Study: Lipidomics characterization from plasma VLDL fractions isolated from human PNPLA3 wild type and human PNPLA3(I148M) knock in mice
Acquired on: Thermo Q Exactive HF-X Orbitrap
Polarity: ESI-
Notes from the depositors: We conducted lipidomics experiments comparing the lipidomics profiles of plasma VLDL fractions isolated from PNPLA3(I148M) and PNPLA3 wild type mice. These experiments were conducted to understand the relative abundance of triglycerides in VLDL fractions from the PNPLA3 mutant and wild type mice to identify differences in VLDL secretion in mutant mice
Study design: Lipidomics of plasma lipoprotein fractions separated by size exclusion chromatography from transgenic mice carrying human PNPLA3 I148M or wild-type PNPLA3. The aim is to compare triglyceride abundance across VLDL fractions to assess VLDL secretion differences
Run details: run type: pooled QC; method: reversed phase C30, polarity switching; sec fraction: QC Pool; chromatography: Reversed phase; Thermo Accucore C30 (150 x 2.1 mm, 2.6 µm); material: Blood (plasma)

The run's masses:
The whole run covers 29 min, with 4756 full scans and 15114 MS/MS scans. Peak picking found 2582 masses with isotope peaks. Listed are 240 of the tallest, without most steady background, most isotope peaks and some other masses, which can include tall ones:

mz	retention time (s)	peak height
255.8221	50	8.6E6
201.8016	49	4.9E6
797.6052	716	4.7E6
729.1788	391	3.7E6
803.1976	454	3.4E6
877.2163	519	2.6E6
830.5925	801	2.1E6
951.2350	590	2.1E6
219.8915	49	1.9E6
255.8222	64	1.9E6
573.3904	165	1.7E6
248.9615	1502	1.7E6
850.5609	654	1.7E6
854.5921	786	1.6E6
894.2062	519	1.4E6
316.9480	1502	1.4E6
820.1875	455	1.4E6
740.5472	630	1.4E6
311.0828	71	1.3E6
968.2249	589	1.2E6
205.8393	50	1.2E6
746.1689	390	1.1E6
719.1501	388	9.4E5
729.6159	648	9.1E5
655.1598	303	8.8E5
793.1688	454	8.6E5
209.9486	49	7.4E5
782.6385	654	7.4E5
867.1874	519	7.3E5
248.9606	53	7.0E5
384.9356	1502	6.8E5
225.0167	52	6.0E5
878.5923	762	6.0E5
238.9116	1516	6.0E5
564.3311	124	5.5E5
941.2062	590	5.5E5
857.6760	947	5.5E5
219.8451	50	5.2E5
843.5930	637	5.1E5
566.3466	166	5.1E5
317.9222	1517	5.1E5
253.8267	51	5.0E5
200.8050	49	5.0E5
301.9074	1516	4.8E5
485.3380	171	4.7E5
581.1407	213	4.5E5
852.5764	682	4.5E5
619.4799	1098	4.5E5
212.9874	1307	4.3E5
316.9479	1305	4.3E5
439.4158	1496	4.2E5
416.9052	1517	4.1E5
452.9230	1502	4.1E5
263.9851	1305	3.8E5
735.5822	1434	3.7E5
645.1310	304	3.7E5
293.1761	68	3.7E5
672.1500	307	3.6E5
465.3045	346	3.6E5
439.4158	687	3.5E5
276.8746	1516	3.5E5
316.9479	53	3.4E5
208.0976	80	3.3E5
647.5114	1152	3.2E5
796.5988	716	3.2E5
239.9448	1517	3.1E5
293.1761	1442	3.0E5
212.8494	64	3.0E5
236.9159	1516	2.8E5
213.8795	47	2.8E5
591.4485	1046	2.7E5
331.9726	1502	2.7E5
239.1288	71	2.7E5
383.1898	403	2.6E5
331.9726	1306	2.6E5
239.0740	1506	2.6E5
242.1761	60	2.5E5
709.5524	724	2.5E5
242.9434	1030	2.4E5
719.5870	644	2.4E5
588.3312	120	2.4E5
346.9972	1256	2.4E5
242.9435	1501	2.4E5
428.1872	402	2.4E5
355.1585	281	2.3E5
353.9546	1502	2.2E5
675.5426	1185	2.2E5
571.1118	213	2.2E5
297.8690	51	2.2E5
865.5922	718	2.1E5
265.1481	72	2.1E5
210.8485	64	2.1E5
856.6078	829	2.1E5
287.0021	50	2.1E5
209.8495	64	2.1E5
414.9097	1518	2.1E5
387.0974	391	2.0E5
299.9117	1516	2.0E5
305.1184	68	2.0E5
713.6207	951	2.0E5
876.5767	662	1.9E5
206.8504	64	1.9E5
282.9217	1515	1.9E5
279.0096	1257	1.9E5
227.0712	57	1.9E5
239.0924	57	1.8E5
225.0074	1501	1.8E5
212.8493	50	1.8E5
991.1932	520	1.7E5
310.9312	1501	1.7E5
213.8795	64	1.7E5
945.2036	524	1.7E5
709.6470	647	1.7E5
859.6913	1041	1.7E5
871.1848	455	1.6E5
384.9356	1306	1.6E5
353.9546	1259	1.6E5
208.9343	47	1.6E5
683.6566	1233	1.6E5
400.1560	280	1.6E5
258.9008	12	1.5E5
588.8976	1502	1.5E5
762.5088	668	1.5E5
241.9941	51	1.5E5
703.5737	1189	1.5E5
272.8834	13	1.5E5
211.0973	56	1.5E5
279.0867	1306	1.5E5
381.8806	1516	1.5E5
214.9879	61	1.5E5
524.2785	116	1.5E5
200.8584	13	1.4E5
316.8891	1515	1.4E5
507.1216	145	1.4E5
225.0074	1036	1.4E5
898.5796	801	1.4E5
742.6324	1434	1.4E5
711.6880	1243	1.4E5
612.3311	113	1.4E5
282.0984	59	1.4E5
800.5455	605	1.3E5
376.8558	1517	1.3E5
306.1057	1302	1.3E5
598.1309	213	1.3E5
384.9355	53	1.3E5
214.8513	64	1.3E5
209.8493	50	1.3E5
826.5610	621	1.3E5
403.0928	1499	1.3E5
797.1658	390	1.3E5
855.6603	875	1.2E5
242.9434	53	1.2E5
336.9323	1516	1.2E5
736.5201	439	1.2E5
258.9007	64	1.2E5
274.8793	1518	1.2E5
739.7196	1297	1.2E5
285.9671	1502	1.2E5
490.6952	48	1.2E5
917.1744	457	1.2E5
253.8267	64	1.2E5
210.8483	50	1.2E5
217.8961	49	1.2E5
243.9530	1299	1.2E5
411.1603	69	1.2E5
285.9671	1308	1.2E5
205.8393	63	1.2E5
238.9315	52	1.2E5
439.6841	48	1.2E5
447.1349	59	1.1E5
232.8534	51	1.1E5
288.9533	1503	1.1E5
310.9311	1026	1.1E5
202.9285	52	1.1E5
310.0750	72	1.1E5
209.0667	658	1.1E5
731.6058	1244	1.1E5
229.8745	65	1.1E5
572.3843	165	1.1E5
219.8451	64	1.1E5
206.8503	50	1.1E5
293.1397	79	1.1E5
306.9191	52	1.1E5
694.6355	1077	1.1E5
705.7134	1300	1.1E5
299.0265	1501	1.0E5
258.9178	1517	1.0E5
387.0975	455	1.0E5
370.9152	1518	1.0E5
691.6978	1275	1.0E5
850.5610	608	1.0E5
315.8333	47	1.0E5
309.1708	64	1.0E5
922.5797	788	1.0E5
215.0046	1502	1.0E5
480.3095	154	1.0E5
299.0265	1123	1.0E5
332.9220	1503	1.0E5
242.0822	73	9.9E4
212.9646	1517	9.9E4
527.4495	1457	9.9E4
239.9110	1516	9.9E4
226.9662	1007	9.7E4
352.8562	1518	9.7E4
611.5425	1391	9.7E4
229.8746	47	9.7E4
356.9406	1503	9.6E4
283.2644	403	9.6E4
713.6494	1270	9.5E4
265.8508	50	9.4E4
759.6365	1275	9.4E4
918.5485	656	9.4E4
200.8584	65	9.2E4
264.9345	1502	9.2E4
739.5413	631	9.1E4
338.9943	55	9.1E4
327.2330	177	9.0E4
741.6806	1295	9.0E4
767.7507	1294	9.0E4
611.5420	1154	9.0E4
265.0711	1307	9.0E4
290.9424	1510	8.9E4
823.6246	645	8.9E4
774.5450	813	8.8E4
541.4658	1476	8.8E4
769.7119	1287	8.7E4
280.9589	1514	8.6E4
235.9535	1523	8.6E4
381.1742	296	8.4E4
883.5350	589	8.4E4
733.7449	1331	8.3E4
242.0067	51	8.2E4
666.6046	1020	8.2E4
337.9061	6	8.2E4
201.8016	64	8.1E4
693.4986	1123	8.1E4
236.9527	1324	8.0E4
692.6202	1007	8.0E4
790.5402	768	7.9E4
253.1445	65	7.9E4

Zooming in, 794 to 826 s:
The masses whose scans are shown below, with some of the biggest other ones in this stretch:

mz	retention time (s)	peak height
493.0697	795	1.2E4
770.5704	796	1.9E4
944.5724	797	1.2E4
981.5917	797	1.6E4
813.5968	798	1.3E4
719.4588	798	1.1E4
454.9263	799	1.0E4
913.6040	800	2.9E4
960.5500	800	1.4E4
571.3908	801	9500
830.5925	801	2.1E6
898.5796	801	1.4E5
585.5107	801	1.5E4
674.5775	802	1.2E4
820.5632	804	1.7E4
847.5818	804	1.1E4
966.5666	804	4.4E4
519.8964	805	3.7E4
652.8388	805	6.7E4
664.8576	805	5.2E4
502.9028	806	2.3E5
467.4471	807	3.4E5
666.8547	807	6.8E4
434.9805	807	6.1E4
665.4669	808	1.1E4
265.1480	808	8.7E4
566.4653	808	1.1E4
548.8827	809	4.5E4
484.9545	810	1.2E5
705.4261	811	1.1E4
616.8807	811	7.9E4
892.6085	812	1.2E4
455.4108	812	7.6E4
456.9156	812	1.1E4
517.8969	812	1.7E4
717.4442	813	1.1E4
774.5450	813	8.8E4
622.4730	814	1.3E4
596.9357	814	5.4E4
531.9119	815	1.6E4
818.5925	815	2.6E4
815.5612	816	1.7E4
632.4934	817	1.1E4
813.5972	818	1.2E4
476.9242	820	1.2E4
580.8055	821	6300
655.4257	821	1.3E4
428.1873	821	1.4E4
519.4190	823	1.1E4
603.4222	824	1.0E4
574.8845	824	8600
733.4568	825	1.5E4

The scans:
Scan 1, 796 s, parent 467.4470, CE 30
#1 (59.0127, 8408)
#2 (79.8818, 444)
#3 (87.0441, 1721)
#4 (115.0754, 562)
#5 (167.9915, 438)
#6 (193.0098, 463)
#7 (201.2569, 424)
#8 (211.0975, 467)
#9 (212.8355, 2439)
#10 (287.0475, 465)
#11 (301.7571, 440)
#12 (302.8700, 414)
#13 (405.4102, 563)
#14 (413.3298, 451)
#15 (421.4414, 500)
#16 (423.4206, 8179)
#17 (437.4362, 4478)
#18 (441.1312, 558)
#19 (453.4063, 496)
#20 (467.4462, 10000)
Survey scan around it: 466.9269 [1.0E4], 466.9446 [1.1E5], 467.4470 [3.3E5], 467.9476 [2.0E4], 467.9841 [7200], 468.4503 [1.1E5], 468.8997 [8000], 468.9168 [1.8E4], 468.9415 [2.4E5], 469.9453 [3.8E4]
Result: Composition C30H59O3-; not identified further. Confidence 0.99.
Peak formulas, by exact mass:
  87.0441 C4H7O2-
  115.0754 C6H11O2-
  405.4102 C28H53O- (loss of C2H6O2)
  421.4414 C29H57O- (loss of CH2O2)
  423.4206 C28H55O2- (loss of C2H4O)
  437.4362 C29H57O2- (loss of CH2O)
  467.4462 precursor

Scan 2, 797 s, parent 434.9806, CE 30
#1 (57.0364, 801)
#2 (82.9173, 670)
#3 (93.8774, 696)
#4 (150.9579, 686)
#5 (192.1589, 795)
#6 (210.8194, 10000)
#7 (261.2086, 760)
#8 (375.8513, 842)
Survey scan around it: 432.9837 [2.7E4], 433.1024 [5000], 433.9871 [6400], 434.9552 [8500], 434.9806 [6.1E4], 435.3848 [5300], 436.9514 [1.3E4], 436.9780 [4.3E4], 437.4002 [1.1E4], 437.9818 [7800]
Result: Likely inorganic or metal-containing ion. Confidence 0.65.

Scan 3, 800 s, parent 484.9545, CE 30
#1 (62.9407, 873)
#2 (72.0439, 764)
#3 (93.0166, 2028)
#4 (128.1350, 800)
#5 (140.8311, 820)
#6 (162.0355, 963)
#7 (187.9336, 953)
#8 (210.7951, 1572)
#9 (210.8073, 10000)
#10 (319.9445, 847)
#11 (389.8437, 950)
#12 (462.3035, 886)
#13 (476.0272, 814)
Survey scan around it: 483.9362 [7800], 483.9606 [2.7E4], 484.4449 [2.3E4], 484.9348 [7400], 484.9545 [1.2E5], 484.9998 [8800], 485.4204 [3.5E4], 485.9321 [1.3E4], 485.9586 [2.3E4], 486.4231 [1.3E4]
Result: Likely inorganic or metal-containing ion. Confidence 0.65.

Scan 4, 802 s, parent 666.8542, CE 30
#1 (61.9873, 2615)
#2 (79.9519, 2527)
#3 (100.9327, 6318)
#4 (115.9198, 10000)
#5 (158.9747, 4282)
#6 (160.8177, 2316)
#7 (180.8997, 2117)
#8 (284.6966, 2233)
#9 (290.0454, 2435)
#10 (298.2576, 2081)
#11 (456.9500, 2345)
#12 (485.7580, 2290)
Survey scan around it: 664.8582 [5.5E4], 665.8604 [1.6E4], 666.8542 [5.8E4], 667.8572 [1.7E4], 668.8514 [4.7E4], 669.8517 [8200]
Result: Likely inorganic or metal-containing ion. Confidence 0.65.

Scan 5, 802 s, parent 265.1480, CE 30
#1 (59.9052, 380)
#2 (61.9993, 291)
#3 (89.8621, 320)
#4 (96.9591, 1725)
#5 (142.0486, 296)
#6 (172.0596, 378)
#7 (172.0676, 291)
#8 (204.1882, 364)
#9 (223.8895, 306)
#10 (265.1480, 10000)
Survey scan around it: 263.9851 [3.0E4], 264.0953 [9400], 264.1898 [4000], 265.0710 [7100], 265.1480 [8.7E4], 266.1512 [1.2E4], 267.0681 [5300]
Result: Tentative composition C12H25O4S-.

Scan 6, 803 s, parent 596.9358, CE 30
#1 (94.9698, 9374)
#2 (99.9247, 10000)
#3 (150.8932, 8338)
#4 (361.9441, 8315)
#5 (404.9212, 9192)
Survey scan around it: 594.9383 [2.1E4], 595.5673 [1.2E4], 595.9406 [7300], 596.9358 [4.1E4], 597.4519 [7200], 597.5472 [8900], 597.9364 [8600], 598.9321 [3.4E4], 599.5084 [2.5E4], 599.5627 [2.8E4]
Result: Likely inorganic or metal-containing ion. Confidence 0.65.

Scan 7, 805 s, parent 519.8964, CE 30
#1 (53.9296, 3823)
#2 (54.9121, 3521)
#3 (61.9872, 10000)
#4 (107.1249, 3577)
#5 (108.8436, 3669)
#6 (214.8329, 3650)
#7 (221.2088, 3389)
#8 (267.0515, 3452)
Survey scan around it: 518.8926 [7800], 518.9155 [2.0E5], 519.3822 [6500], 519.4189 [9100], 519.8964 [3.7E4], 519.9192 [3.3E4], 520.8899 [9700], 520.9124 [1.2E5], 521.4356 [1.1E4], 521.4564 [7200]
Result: Likely inorganic or metal-containing ion. Confidence 0.65. The spectrum may be mixed.

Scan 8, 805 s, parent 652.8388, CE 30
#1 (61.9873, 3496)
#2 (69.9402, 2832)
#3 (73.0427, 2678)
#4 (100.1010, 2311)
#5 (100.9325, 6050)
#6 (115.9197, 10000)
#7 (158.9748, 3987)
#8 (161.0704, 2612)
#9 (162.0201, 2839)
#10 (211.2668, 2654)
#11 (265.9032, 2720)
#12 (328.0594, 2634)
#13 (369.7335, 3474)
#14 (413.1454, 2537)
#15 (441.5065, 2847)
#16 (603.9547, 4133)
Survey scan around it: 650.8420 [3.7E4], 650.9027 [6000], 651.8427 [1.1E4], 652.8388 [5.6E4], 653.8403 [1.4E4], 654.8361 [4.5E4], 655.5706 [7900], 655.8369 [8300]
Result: Likely inorganic or metal-containing ion. Confidence 0.65.

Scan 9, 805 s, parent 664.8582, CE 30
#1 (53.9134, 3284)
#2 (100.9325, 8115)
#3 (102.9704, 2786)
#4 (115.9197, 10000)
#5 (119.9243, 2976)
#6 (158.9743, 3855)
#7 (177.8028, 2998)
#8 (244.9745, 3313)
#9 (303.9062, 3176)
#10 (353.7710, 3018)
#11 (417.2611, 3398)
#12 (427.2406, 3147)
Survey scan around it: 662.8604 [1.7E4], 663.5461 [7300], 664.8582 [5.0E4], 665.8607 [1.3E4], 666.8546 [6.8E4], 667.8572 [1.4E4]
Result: Likely inorganic or metal-containing ion. Confidence 0.65.

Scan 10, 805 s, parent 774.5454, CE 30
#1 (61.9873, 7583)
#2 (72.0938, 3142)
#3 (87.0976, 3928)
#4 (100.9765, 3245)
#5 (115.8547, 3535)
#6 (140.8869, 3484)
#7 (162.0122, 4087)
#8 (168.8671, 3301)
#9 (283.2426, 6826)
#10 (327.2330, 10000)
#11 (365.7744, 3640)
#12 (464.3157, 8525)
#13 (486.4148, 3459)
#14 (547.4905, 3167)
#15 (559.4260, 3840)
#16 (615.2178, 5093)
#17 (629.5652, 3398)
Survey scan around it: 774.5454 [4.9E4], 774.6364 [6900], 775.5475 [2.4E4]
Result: Tentative composition C45H77NO7P-.

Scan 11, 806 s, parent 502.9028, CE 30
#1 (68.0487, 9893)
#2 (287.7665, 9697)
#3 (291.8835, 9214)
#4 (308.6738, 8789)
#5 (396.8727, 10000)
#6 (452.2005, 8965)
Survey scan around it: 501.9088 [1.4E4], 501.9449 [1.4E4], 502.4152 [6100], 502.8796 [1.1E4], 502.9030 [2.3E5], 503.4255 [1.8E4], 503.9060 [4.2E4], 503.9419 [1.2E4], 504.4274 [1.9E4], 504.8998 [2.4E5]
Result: Likely inorganic or metal-containing ion. Confidence 0.65.

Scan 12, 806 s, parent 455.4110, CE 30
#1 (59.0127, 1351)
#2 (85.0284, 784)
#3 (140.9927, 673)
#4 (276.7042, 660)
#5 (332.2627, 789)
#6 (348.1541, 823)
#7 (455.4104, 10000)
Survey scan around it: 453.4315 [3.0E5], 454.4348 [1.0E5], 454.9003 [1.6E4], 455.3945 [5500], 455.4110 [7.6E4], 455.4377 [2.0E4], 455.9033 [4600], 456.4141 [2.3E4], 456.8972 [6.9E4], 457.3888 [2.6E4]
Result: Tentative composition C28H55O4-.

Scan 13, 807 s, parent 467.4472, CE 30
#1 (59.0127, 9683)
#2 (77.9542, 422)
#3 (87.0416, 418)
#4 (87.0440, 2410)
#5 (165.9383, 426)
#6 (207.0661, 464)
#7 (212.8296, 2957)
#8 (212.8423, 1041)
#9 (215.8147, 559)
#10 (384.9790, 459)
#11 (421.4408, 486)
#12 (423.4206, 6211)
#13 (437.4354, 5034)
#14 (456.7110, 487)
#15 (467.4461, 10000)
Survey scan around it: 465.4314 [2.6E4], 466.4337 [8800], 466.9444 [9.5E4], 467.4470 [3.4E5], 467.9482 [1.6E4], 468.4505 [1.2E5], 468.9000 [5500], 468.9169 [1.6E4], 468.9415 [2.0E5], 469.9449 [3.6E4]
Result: Composition C30H59O3-; not identified further.

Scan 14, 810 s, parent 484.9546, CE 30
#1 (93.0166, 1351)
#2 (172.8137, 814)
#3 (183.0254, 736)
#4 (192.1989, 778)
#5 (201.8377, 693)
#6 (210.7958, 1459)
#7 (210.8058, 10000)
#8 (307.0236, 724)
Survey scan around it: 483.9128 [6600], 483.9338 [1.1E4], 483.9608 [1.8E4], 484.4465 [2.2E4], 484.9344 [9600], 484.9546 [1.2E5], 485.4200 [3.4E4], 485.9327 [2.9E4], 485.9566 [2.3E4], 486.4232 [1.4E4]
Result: Likely inorganic or metal-containing ion. Confidence 0.65.

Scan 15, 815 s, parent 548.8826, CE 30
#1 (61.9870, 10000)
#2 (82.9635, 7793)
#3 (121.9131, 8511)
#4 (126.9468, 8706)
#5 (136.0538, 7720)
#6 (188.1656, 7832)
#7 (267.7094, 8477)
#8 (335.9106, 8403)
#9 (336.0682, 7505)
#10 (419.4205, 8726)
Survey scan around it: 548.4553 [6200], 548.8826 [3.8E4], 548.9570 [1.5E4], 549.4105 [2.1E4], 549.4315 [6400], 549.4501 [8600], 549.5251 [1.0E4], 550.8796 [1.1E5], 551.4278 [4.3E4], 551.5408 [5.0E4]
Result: Likely inorganic or metal-containing ion. Confidence 0.65.

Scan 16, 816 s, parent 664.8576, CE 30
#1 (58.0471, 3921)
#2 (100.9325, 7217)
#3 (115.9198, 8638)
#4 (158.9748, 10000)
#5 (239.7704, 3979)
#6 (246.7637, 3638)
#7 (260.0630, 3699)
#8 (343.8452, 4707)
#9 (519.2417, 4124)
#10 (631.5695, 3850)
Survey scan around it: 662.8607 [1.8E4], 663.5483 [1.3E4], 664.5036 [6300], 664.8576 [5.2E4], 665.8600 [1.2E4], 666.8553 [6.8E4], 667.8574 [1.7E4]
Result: Likely inorganic or metal-containing ion. Confidence 0.65.

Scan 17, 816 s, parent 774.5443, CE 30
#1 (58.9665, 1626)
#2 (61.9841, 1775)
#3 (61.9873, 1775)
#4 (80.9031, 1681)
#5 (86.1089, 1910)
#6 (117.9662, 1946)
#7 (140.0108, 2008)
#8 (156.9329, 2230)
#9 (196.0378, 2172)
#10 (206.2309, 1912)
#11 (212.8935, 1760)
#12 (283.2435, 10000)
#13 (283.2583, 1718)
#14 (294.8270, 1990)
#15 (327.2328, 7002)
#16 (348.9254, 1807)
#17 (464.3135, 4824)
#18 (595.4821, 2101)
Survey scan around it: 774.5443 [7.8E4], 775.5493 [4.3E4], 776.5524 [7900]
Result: Composition C45H77NO7P-; not identified further. Confidence 1.00. Class: Glycerophospholipids.
Peak formulas, by exact mass:
  140.0108 C2H7NO4P-
  196.0378 C5H11NO5P-
  283.2435 C21H31-
  327.2328 C22H31O2-
  464.3135 C23H47NO6P-

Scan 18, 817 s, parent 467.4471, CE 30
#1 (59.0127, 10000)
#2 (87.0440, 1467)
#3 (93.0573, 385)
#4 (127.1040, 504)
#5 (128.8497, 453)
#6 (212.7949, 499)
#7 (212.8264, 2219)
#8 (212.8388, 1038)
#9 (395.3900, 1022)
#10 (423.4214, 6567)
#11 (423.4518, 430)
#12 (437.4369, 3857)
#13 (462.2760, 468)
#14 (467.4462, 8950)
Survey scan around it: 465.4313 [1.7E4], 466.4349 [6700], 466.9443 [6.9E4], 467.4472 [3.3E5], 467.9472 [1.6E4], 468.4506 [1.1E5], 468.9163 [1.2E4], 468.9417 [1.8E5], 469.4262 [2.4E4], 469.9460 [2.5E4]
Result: Composition C30H59O3-; not identified further. Confidence 0.99. Class: Fatty Acyls.
Peak formulas, by exact mass:
  59.0127 C2H3O2-
  87.0440 C4H7O2-
  437.4369 C29H57O2- (loss of CH2O)
  467.4462 precursor

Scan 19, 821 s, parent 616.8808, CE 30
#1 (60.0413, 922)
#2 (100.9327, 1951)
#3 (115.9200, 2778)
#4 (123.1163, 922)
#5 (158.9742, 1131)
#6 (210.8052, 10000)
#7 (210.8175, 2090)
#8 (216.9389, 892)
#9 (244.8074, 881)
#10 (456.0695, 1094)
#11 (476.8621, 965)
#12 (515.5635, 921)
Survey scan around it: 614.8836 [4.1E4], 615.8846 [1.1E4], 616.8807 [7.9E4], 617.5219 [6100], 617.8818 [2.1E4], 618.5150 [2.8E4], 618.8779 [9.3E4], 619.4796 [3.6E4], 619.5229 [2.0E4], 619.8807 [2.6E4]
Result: Likely inorganic or metal-containing ion. Confidence 0.65.

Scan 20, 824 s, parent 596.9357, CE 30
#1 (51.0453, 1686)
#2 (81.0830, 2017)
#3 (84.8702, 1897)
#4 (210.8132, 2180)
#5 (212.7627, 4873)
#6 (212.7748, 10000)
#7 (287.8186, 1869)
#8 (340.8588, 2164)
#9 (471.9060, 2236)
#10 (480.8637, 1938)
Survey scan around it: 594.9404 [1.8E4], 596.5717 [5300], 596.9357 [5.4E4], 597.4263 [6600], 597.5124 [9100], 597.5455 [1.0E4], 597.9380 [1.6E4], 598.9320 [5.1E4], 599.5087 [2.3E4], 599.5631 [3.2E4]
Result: Likely inorganic or metal-containing ion. Confidence 0.65.

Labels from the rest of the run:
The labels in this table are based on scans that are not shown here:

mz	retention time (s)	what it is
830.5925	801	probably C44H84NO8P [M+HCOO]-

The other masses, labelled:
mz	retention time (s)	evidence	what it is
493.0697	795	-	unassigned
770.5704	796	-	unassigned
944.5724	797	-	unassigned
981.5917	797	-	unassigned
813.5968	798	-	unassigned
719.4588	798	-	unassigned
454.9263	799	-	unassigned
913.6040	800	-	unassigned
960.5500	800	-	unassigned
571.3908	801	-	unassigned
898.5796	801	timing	probably [M+HCOO+HCOONa]- of the molecule that gives 830.5925 (C44H84NO8P)
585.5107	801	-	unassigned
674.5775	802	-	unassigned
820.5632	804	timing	probably [M+Cl]- of the molecule that gives 830.5925 (C44H84NO8P)
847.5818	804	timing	probably [M+NO3]- of the molecule that gives 830.5925 (C44H84NO8P)
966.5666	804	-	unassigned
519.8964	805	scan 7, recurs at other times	probably an inorganic or metal-containing ion (perhaps background, or a peak's tail)
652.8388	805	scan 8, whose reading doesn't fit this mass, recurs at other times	unassigned (perhaps background, or a peak's tail)
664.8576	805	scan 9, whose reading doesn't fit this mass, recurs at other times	unassigned (perhaps background, or a peak's tail)
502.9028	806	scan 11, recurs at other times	probably an inorganic or metal-containing ion (perhaps background, or a peak's tail)
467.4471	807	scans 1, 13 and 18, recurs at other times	C30H59O3- (perhaps background, or a peak's tail)
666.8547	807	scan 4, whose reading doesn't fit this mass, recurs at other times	unassigned (perhaps background, or a peak's tail)
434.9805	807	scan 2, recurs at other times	probably an inorganic or metal-containing ion (perhaps background, or a peak's tail)
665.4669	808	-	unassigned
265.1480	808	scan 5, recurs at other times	tentatively C12H25O4S- (perhaps background, or a peak's tail)
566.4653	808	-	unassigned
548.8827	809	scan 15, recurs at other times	probably an inorganic or metal-containing ion (perhaps background, or a peak's tail)
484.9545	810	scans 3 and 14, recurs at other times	probably an inorganic or metal-containing ion (perhaps background, or a peak's tail)
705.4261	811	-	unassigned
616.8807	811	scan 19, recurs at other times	probably an inorganic or metal-containing ion (perhaps background, or a peak's tail)
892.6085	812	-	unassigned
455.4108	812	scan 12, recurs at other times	tentatively C28H55O4- (perhaps background, or a peak's tail)
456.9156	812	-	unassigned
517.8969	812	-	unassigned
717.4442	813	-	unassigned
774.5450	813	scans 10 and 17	tentatively C45H77NO7P-
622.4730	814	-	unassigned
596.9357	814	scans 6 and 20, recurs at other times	probably an inorganic or metal-containing ion (perhaps background, or a peak's tail)
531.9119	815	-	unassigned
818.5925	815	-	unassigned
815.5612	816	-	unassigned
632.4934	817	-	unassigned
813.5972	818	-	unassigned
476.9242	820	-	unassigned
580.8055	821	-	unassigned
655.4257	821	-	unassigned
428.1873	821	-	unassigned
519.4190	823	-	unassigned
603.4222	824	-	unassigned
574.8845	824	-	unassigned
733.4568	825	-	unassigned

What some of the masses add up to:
- At 801 s, 4 masses probably come from one molecule, C44H84NO8P: 830.5925 [M+HCOO]-, 820.5632 [M+Cl]-, 847.5818 [M+NO3]- and 898.5796 [M+HCOO+HCOONa]-.